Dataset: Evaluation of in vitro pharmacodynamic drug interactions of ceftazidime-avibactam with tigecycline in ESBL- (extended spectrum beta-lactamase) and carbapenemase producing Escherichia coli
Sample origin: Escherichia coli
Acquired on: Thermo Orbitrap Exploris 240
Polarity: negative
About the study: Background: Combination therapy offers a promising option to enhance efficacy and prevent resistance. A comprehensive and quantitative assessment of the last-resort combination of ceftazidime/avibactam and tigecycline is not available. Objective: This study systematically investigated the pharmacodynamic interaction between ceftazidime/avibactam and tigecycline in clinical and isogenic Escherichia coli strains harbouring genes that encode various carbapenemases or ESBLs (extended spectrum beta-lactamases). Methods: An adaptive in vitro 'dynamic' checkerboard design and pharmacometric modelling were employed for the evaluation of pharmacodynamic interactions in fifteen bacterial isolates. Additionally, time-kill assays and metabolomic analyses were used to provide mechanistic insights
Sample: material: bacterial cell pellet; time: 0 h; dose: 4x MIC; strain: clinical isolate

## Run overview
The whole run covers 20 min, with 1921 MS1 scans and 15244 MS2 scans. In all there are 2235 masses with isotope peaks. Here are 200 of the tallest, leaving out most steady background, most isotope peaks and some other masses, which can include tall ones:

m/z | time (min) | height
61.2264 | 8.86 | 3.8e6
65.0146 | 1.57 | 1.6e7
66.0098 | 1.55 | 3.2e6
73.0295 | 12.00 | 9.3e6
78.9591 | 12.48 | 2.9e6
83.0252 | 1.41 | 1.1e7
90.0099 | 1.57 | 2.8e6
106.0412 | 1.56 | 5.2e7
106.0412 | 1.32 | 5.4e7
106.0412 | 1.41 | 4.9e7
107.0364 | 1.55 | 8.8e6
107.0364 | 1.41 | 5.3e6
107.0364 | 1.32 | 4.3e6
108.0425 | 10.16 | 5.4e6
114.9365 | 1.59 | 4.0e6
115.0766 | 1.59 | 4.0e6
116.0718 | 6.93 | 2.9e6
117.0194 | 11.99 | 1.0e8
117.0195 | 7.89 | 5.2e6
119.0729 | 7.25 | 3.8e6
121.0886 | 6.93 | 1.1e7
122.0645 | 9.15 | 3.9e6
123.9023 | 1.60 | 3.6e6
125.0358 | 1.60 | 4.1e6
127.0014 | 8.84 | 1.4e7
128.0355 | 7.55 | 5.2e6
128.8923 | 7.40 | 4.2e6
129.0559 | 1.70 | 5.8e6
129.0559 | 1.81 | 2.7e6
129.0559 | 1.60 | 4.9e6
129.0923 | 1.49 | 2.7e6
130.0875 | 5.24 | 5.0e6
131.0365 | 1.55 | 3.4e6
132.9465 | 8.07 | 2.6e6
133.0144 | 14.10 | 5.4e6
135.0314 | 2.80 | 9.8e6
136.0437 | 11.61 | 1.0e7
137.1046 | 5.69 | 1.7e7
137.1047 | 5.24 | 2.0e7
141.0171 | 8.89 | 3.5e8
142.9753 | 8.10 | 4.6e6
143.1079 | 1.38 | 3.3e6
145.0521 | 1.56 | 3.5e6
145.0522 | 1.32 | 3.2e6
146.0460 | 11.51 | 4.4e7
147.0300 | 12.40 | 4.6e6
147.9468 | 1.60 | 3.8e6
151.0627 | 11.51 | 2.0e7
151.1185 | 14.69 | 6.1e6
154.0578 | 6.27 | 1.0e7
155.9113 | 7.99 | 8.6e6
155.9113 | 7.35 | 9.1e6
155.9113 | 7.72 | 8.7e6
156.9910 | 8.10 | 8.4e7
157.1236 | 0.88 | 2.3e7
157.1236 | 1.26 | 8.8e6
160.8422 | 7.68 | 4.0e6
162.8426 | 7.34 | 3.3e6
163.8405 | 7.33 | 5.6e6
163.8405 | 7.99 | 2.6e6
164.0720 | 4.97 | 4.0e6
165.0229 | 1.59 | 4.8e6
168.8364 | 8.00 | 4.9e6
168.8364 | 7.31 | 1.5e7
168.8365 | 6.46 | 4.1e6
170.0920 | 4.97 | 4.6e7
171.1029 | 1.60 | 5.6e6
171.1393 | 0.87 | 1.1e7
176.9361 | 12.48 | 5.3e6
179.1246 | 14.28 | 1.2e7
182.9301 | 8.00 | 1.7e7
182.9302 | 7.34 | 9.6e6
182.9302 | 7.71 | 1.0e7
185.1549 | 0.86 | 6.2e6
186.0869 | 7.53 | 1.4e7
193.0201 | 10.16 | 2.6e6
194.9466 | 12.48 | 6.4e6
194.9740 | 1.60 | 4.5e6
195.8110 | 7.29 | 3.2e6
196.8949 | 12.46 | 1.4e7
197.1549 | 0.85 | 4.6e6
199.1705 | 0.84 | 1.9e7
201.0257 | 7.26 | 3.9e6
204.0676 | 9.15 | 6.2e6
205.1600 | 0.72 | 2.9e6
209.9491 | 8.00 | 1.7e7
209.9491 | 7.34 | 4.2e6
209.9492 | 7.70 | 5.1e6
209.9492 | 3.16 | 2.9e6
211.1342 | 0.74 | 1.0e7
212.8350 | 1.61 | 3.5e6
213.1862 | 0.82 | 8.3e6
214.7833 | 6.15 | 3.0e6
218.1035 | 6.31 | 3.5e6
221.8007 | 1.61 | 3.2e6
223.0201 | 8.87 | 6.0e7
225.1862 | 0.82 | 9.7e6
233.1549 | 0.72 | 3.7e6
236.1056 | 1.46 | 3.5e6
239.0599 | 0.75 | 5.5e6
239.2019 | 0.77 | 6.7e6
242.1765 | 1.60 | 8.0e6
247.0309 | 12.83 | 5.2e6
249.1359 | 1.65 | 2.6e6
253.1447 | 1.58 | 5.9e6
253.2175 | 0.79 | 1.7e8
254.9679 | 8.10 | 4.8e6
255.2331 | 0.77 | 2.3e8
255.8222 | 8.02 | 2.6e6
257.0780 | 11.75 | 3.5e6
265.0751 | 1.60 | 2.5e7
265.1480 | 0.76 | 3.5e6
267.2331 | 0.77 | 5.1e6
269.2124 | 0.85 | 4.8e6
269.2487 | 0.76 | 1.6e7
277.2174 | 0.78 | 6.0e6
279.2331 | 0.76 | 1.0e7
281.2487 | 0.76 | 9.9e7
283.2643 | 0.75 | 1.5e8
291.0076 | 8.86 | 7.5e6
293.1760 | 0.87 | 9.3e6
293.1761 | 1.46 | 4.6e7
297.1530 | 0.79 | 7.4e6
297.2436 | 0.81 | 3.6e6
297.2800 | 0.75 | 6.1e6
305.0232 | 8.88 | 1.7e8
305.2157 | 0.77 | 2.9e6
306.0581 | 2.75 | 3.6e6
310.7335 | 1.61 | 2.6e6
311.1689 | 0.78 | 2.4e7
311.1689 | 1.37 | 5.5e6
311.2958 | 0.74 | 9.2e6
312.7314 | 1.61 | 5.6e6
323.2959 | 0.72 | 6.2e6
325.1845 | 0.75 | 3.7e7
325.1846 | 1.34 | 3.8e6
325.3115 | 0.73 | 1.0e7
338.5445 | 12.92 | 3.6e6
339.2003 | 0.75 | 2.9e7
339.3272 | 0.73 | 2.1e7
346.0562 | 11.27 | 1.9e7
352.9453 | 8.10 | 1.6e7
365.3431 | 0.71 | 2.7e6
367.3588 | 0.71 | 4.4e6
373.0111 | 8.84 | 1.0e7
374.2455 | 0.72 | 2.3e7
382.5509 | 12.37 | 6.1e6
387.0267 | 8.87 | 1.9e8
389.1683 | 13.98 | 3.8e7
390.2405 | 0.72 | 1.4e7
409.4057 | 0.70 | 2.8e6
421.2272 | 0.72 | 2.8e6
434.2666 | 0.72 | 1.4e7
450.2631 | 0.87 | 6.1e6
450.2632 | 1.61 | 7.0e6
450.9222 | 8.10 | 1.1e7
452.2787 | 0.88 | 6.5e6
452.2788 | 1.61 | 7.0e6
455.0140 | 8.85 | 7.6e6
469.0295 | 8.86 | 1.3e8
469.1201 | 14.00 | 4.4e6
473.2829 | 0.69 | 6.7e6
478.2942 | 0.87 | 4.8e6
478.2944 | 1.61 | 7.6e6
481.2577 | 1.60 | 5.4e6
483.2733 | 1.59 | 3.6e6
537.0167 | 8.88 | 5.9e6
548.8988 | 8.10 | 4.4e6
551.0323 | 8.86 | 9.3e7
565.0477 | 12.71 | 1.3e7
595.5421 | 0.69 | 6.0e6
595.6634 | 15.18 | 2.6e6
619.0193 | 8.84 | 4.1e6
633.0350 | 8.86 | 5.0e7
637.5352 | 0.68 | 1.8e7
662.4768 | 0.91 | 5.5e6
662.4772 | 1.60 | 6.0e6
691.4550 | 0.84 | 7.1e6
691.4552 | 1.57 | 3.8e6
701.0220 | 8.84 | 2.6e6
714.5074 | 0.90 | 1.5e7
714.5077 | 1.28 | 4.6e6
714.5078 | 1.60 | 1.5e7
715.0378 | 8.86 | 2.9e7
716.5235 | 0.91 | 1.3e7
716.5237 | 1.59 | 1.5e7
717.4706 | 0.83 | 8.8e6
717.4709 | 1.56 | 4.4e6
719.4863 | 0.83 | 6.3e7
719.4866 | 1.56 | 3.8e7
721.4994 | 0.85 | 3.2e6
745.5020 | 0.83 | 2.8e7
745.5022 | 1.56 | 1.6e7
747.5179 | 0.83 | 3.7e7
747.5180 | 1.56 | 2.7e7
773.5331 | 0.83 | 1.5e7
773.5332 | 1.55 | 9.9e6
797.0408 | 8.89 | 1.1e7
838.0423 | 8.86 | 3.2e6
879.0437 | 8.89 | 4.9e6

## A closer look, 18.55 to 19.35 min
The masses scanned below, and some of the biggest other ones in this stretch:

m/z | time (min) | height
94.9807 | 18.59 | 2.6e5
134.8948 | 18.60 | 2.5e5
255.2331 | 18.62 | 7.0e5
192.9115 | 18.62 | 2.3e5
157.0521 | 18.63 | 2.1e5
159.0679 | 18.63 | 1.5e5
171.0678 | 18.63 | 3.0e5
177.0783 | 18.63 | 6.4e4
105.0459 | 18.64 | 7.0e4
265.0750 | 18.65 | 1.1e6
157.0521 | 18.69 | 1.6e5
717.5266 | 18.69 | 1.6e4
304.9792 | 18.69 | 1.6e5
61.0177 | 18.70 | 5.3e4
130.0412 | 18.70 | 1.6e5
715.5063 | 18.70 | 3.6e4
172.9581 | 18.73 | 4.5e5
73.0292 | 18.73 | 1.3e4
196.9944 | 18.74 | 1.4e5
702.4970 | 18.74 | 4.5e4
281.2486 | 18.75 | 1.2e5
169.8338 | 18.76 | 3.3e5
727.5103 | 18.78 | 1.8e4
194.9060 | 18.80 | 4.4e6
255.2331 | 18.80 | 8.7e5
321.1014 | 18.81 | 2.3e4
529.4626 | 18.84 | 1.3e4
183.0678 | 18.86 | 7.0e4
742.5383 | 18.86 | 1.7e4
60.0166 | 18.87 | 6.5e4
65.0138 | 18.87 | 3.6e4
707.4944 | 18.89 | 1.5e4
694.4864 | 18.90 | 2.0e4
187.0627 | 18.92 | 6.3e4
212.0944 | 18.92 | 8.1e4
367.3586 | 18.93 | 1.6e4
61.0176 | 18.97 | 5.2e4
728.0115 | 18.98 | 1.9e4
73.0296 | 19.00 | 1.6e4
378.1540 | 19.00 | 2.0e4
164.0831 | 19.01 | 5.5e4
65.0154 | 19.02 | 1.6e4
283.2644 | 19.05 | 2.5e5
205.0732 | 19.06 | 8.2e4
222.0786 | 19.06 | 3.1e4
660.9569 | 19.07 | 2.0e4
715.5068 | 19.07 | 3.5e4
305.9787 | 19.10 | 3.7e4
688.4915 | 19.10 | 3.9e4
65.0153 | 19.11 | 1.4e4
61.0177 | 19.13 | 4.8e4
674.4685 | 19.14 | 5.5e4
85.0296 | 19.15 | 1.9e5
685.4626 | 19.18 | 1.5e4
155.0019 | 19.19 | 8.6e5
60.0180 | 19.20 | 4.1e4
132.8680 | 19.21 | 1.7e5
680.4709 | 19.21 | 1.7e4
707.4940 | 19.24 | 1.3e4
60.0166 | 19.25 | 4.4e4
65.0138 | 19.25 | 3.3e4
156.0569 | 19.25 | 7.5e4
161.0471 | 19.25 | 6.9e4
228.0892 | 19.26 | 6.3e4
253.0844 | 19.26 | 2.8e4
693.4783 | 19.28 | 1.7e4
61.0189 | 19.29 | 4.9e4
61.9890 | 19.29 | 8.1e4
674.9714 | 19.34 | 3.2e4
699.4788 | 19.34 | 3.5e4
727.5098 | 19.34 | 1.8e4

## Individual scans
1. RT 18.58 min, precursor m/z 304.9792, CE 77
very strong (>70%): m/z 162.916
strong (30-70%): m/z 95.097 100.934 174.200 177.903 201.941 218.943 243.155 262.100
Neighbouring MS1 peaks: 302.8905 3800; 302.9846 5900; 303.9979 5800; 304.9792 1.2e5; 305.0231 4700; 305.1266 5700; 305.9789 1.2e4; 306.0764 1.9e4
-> Reads as inorganic or metal-containing ion. This scan alone may not settle the call. Confidence 0.78.

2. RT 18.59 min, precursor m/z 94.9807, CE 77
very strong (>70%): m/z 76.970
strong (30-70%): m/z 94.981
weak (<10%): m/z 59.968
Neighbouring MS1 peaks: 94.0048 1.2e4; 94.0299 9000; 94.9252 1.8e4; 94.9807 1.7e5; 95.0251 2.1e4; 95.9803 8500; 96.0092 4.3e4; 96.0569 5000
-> Likely formula CH4O3S ([M-H]-, ion CH3O3S-). This scan alone may not settle the call. Confidence 0.72.
Structure candidates for CH4O3S [M-H]-, most likely first:
- Methanesulfonic acid, CS(=O)(=O)O: 0.29
- C=S(=O)(O)O: 0.05
- hydroxymethanesulfinic acid, O=S(O)CO: 0.03
- not listed: 0.63
Assigned peaks:
- 76.970 CHO2S- (loss of H2O)
- 94.981 precursor

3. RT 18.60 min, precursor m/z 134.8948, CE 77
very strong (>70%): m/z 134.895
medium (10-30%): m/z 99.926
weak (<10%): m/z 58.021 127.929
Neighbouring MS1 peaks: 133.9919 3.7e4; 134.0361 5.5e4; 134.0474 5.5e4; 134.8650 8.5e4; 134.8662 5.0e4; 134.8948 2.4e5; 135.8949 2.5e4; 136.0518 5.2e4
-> Reads as inorganic or metal-containing ion. This scan alone may not settle the call. Confidence 0.78.

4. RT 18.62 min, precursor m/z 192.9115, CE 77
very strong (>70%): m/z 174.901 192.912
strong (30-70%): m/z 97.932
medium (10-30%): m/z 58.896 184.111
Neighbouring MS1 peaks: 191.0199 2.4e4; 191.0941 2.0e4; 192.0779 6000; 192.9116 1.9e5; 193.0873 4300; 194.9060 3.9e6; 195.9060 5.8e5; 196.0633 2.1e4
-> Reads as inorganic or metal-containing ion. Confidence 0.65.

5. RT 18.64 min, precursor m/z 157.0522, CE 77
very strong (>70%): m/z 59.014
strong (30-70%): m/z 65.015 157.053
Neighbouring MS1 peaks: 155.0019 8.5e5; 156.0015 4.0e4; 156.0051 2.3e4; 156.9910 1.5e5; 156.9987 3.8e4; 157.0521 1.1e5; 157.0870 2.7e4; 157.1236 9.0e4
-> The ion is C8H5N4-. This scan alone may not settle the call. The spectrum may be mixed.

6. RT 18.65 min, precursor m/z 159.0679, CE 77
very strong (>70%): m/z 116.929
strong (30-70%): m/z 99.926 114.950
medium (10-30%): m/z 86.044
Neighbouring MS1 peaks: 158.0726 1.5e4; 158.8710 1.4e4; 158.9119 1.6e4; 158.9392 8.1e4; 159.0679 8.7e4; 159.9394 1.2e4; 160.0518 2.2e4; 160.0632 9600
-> Reads as inorganic or metal-containing ion. Confidence 0.80. The spectrum may be mixed.

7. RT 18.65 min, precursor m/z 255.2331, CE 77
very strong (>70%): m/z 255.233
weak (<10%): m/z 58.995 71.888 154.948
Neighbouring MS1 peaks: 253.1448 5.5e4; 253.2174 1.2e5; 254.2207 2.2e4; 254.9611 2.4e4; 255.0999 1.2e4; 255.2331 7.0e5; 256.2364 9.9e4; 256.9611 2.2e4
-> The ion is C16H31O2-.

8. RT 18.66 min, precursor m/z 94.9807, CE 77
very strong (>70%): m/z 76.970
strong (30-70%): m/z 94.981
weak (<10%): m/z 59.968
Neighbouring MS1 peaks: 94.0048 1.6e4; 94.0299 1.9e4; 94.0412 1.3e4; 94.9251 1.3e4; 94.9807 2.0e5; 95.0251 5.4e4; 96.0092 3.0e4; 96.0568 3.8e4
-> The ion is CH3O3S-. This scan alone may not settle the call. Confidence 0.93.
Structure candidates for CH4O3S [M-H]-, most likely first:
- Methanesulfonic acid, CS(=O)(=O)O: 0.26
- C=S(=O)(O)O: 0.03
- not listed: 0.71
Assigned peaks:
- 76.970 CHO2S- (loss of H2O)
- 94.981 precursor

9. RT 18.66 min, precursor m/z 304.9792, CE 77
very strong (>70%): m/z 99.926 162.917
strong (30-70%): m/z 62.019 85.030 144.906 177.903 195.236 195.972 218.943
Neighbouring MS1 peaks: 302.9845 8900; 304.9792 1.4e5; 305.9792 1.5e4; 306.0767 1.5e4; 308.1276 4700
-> Reads as inorganic or metal-containing ion. Confidence 0.80.

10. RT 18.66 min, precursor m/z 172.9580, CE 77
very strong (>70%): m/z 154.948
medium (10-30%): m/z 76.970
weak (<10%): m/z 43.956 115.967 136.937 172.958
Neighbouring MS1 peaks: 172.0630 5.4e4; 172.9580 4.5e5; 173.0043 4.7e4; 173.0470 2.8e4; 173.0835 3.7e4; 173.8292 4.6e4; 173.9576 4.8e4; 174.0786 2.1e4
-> Tentative composition C2H5O5S2-. This scan alone may not settle the call. Confidence 0.87.
Assigned peaks:
- 76.970 CHO2S- (loss of CH4O3S)
- 136.937 C2HO3S2- (loss of 2 H2O)
- 154.948 C2H3O4S2- (loss of H2O)
- 172.958 precursor

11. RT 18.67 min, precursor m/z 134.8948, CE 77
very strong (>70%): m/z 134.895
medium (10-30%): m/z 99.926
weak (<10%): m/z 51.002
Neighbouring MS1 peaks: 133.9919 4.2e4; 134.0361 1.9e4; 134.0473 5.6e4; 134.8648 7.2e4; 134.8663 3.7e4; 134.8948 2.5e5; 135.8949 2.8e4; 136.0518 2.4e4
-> Reads as inorganic or metal-containing ion. This scan alone may not settle the call. Confidence 0.78.

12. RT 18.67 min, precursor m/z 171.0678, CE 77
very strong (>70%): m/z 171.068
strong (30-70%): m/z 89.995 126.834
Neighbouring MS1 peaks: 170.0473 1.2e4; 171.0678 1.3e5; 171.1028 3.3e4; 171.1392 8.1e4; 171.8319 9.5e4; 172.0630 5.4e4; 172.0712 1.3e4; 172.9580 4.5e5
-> Tentative composition C9H7N4-. This scan alone may not settle the call.

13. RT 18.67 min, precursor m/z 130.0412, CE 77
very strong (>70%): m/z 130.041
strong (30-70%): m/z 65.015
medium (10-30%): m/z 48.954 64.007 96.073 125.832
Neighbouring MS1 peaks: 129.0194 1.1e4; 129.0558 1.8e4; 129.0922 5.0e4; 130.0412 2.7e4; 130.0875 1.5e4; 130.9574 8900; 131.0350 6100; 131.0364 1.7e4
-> Likely formula C7H5N3 ([M-H]-, ion C7H4N3-). Confidence 0.88.
Structure candidates for C7H5N3 [M-H]-, most likely first:
- 1,4,10-triazabicyclo[5.3.0]deca-2,4,5,7,9-pentaene, C1=Cc2ccnn2C=CN=1: 0.08
- 1,4,9-triazabicyclo[5.3.0]deca-2,3,5,7,9-pentaene, C1=Cn2cncc2C=CN=1: 0.04
- not listed: 0.88
Assigned peaks:
- 64.007 C3N2-•
- 65.015 C3HN2- (loss of C4H3N)
- 130.041 precursor

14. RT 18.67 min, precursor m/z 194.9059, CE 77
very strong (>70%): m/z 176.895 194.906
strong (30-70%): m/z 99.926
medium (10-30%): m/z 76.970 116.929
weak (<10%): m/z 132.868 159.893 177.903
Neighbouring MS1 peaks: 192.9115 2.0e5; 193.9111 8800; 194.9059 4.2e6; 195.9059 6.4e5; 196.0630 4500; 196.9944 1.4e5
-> Reads as inorganic or metal-containing ion. Confidence 0.80.

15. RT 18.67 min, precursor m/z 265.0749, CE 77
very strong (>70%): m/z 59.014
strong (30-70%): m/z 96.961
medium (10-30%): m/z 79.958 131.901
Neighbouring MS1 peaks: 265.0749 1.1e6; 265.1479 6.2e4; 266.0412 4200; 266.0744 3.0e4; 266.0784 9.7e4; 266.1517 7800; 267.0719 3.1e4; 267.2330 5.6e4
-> Likely formula C10H18O6S ([M-H]-, ion C10H17O6S-). This scan alone may not settle the call. Confidence 0.76.
Assigned peaks:
- 59.014 C2H3O2-
- 96.961 HO4S-

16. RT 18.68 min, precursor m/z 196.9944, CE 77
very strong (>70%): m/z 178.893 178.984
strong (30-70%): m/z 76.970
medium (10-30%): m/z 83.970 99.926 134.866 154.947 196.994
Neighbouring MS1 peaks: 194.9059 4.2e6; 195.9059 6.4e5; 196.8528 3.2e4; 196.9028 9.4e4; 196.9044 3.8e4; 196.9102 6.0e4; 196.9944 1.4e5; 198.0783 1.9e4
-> Reads as inorganic or metal-containing ion. Confidence 0.80. The spectrum may be mixed.

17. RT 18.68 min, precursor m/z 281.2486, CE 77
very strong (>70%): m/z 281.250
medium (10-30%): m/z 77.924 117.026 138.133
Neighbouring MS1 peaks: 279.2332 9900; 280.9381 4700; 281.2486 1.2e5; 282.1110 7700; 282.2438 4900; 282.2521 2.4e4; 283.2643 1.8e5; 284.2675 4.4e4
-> The ion is C18H33O2-.

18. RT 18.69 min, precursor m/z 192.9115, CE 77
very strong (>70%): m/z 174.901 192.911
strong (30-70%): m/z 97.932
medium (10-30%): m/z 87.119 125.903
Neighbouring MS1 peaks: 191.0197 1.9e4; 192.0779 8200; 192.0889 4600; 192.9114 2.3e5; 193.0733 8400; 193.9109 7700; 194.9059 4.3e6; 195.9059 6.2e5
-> Reads as inorganic or metal-containing ion. Confidence 0.65.

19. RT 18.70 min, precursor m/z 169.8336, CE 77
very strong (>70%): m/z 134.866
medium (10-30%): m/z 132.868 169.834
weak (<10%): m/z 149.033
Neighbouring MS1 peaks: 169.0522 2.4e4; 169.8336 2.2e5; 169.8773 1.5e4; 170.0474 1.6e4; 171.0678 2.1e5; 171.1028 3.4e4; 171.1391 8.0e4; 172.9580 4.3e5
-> Reads as inorganic or metal-containing ion. This scan alone may not settle the call. Confidence 0.78.

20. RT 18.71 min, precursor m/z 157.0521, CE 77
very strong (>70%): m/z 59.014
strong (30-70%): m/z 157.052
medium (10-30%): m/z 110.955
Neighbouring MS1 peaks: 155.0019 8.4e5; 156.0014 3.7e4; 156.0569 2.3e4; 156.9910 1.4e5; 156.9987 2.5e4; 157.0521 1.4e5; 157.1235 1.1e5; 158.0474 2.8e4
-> The ion is C8H5N4-. This scan alone may not settle the call. The spectrum may be mixed.

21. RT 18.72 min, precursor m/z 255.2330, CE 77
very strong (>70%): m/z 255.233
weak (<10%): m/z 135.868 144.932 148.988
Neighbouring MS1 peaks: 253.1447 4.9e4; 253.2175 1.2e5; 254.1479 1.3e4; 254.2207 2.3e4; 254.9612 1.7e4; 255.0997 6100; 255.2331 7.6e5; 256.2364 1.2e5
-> The ion is C16H31O2-.

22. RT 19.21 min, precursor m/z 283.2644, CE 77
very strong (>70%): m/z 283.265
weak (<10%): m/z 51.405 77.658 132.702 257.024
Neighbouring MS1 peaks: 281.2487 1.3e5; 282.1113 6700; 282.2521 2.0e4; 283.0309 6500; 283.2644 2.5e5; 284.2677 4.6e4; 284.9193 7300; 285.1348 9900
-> The ion is C18H35O2-. This scan alone may not settle the call.

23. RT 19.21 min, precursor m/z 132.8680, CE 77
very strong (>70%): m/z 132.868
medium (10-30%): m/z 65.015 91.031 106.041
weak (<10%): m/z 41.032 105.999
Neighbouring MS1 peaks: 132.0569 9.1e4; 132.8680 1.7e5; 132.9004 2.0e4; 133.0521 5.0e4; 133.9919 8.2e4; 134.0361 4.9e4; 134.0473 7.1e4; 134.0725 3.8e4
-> No annotation.

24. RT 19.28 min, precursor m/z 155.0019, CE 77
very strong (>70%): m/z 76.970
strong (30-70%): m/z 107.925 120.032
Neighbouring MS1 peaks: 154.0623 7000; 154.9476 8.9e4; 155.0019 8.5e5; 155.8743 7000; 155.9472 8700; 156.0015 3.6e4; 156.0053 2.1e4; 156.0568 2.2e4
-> The ion is C3H7O5S-. This scan alone may not settle the call.

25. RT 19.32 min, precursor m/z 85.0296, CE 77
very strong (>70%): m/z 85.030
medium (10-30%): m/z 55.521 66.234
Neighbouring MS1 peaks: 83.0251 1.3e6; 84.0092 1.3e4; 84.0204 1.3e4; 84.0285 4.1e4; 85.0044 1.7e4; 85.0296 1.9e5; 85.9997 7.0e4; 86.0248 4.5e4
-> Tentative composition C4H5O2-. This scan alone may not settle the call.

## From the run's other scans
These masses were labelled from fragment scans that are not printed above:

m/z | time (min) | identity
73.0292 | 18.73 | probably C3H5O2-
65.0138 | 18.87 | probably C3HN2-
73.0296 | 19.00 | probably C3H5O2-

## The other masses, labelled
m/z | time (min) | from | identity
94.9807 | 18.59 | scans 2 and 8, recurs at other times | probably CH4O3S [M-H]- (perhaps background, or a peak's tail)
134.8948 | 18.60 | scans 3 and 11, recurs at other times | probably an inorganic or metal-containing ion (perhaps background, or a peak's tail)
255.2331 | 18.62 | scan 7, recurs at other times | probably C16H31O2- (perhaps background, or a peak's tail)
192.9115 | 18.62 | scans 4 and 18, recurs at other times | probably an inorganic or metal-containing ion (perhaps background, or a peak's tail)
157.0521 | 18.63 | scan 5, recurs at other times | probably C8H5N4- (the spectrum may be mixed) (perhaps background, or a peak's tail)
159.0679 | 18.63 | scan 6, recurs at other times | probably an inorganic or metal-containing ion (perhaps background, or a peak's tail)
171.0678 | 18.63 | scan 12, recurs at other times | tentatively C9H7N4- (perhaps background, or a peak's tail)
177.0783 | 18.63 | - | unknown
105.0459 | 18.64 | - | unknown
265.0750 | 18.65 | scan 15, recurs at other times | probably C10H18O6S [M-H]- (perhaps background, or a peak's tail)
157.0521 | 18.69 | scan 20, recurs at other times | probably C8H5N4- (the spectrum may be mixed) (perhaps background, or a peak's tail)
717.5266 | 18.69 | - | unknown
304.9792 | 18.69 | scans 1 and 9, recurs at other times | probably an inorganic or metal-containing ion (perhaps background, or a peak's tail)
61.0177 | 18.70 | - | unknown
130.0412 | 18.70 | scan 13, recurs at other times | probably C7H5N3 [M-H]- (perhaps background, or a peak's tail)
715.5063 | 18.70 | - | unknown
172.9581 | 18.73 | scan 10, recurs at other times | tentatively C2H5O5S2- (perhaps background, or a peak's tail)
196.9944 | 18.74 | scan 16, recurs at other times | probably an inorganic or metal-containing ion (perhaps background, or a peak's tail)
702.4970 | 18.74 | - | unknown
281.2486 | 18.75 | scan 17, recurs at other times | probably C18H33O2- (perhaps background, or a peak's tail)
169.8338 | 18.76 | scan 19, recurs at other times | probably an inorganic or metal-containing ion (perhaps background, or a peak's tail)
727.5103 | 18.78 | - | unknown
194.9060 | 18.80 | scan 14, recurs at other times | probably an inorganic or metal-containing ion (perhaps background, or a peak's tail)
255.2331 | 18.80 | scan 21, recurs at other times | probably C16H31O2- (perhaps background, or a peak's tail)
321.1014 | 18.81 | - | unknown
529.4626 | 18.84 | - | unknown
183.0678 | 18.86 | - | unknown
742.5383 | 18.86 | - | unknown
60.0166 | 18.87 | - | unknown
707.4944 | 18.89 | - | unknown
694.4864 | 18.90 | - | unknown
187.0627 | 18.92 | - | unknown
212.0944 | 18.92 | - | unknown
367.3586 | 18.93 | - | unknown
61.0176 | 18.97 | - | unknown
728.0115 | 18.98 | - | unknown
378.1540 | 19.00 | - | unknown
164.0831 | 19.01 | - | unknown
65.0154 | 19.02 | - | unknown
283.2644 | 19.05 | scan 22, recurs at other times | probably C18H35O2- (perhaps background, or a peak's tail)
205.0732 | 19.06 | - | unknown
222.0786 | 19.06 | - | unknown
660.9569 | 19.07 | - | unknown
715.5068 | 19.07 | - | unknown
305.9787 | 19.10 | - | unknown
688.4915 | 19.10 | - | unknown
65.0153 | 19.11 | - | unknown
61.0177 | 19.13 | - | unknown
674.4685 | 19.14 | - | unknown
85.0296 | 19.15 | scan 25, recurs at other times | tentatively C4H5O2- (perhaps background, or a peak's tail)
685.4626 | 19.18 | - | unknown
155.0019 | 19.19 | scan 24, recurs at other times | probably C3H7O5S- (perhaps background, or a peak's tail)
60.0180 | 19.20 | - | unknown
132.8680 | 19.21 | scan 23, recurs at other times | unknown (perhaps background, or a peak's tail)
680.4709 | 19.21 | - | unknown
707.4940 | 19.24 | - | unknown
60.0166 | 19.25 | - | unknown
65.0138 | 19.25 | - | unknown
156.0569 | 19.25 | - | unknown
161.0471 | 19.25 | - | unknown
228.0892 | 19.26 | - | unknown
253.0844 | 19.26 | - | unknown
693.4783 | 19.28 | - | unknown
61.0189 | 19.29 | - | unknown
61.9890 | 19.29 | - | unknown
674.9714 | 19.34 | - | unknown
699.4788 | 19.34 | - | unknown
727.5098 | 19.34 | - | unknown